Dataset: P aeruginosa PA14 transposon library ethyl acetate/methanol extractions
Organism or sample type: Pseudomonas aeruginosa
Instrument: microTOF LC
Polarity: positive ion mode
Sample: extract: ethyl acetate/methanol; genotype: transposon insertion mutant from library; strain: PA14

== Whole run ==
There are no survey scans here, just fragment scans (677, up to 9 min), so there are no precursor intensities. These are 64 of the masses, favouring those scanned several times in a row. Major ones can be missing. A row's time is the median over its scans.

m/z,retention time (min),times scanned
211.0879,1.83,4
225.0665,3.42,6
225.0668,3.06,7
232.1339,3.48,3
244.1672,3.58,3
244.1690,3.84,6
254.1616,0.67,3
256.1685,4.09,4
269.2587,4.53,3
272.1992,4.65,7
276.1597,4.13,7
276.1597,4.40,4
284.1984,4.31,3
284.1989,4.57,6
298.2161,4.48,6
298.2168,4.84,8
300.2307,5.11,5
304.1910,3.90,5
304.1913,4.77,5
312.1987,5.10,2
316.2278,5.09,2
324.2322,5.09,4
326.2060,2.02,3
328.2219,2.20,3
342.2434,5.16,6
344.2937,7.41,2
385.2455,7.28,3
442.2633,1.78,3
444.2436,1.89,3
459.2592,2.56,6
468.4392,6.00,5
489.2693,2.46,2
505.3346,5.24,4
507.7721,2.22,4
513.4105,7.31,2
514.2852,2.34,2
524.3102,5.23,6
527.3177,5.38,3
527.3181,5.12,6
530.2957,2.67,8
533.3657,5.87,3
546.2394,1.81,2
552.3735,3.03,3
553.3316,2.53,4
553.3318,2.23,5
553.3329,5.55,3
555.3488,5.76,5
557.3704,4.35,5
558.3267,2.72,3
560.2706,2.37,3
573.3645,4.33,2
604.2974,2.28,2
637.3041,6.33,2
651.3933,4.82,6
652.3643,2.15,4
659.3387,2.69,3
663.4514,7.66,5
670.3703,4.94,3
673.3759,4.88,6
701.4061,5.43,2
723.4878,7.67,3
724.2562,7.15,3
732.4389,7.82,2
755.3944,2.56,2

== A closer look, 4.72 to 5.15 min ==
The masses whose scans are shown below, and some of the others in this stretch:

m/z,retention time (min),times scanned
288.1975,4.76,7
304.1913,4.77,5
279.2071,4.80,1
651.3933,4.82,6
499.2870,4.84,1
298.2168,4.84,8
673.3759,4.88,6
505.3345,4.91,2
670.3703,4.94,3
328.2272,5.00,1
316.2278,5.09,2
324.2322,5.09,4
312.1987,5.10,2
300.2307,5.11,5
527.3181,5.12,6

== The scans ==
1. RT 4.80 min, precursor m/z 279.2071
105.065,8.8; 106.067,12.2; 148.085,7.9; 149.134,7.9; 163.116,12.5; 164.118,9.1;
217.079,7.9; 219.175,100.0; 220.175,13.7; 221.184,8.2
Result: C16H27N2O2+; most likely C16H26N2O2 as [M+H]+. No structure assigned. Class: Benzene and substituted derivatives. A better scan would help confirm this.
Peaks:
- m/z 105.065 C3H9N2O2+
- m/z 149.134 C11H17+
- m/z 219.175 C15H23O+ (CH4N2O lost)
Chance of each structure for C16H26N2O2 [M+H]+:
- CN(Cc1cc(C(C)(C)C)c(O)c(C(C)(C)C)c1)N=O (in silico): 0.09
- (3,5-ditert-butyl-4-hydroxyphenyl)methylurea, CC(C)(C)c1cc(CNC(N)=O)cc(C(C)(C)C)c1O: 0.07
- not listed: 0.84

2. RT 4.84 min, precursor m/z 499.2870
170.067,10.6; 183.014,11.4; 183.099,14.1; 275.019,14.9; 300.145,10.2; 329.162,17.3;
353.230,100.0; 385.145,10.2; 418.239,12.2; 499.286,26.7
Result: [M+Na]+ of C24H44O9; a weak lead is CCCCCCCC(CC(=O)O)OC(=O)CC(CCCCC)OC1OC(C)C(O)C(O)C1O or something close to it. Class: Fatty Acyls.
Peaks:
- m/z 183.014 C4H7O8+
- m/z 183.099 C8H16NaO3+
- m/z 329.162 C16H25O7+
- m/z 353.230 C18H34NaO5+
- m/z 385.145 C16H26NaO9+
- m/z 499.286 precursor
Chance of each structure for C24H44O9 [M+Na]+:
- CCCCCCCC(CC(=O)O)OC(=O)CC(CCCCC)OC1OC(C)C(O)C(O)C1O: 0.26
- not listed: 0.74

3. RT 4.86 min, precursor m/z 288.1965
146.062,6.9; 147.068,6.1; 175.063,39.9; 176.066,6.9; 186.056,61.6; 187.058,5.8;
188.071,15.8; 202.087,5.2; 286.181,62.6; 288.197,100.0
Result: The ion is C18H26NO2+.

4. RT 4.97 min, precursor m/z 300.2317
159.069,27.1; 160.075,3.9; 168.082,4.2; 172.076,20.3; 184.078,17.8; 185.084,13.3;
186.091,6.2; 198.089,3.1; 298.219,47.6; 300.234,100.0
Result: The ion is C20H30NO+.

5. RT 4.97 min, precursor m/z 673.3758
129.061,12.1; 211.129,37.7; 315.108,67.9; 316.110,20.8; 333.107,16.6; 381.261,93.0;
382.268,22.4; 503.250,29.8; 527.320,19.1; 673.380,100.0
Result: [M+Na]+ of C32H58O13; a weak lead is Rha-Rha-C10-C10, CCCCCCCC(CC(=O)O)OC(=O)CC(CCCCCCC)OC1OC(C)C(O)C(O)C1OC1OC(C)C(O)C(O)C1O or something close to it. Class: Fatty Acyls.
Peaks:
- m/z 211.129 C10H20NaO3+
- m/z 673.380 precursor

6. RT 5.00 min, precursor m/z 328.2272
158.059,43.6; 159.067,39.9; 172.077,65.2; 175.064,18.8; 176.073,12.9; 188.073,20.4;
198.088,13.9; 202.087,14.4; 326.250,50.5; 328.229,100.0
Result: C21H30NO2+; most likely C21H29NO2 as [M+H]+. No structure assigned.

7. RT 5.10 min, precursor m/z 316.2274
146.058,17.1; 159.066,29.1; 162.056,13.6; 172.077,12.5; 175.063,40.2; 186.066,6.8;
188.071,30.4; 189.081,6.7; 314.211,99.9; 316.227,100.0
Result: C20H30NO2+; most likely C20H29NO2 as [M+H]+. No structure assigned.
Peaks:
- m/z 162.056 C9H8NO2+
- m/z 172.077 C11H10NO+
- m/z 188.071 C11H10NO2+
- m/z 316.227 precursor
Chance of each structure for C20H29NO2 [M+H]+:
- 1-hydroxy-2-undecylquinolin-4-one, CCCCCCCCCCCc1cc(=O)c2ccccc2n1O: 0.50
- 3-hydroxy-2-undecyl-1H-quinolin-4-one, CCCCCCCCCCCc1[nH]c2ccccc2c(=O)c1O: 0.07
- 2-decyl-1-hydroxy-3-methylquinolin-4-one, CCCCCCCCCCc1c(C)c(=O)c2ccccc2n1O: 0.04
- not listed: 0.39

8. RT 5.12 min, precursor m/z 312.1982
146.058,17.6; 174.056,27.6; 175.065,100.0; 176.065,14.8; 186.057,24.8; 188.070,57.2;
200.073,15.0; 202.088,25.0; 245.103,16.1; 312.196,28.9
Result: Ion formula probably C20H26NO2+. A better scan would help confirm this.
Peaks:
- m/z 174.056 C10H8NO2+
- m/z 186.057 C11H8NO2+
- m/z 188.070 C11H10NO2+
- m/z 200.073 C12H10NO2+
- m/z 202.088 C12H12NO2+
- m/z 312.196 precursor

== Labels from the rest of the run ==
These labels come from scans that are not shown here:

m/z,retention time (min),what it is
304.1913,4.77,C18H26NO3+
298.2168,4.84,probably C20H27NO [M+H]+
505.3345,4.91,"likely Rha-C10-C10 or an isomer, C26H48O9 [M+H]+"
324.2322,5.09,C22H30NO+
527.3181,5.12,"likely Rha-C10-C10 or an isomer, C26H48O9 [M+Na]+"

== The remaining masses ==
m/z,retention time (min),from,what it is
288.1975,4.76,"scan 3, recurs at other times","probably C18H26NO2+ (perhaps background, or a peak's tail)"
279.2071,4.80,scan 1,probably C16H26N2O2 [M+H]+
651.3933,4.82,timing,probably [M+H]+ of the molecule that gives 673.3759 (tentatively Rha-Rha-C10-C10 or an isomer)
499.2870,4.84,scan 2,"tentatively CCCCCCCC(CC(=O)O)OC(=O)CC(CCCCC)OC1OC(C)C(O)C(O)C1O or an isomer, C24H44O9 [M+Na]+"
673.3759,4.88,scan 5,"tentatively Rha-Rha-C10-C10 or an isomer, C32H58O13 [M+Na]+"
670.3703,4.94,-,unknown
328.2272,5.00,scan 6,probably C21H29NO2 [M+H]+
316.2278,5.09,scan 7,probably C20H29NO2 [M+H]+
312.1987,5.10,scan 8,tentatively C20H26NO2+
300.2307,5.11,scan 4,probably C20H30NO+

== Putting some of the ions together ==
- At 4.88 min, 2 masses probably come from one molecule, tentatively Rha-Rha-C10-C10 or an isomer (C32H58O13): 673.3759 [M+Na]+ and 651.3933 [M+H]+.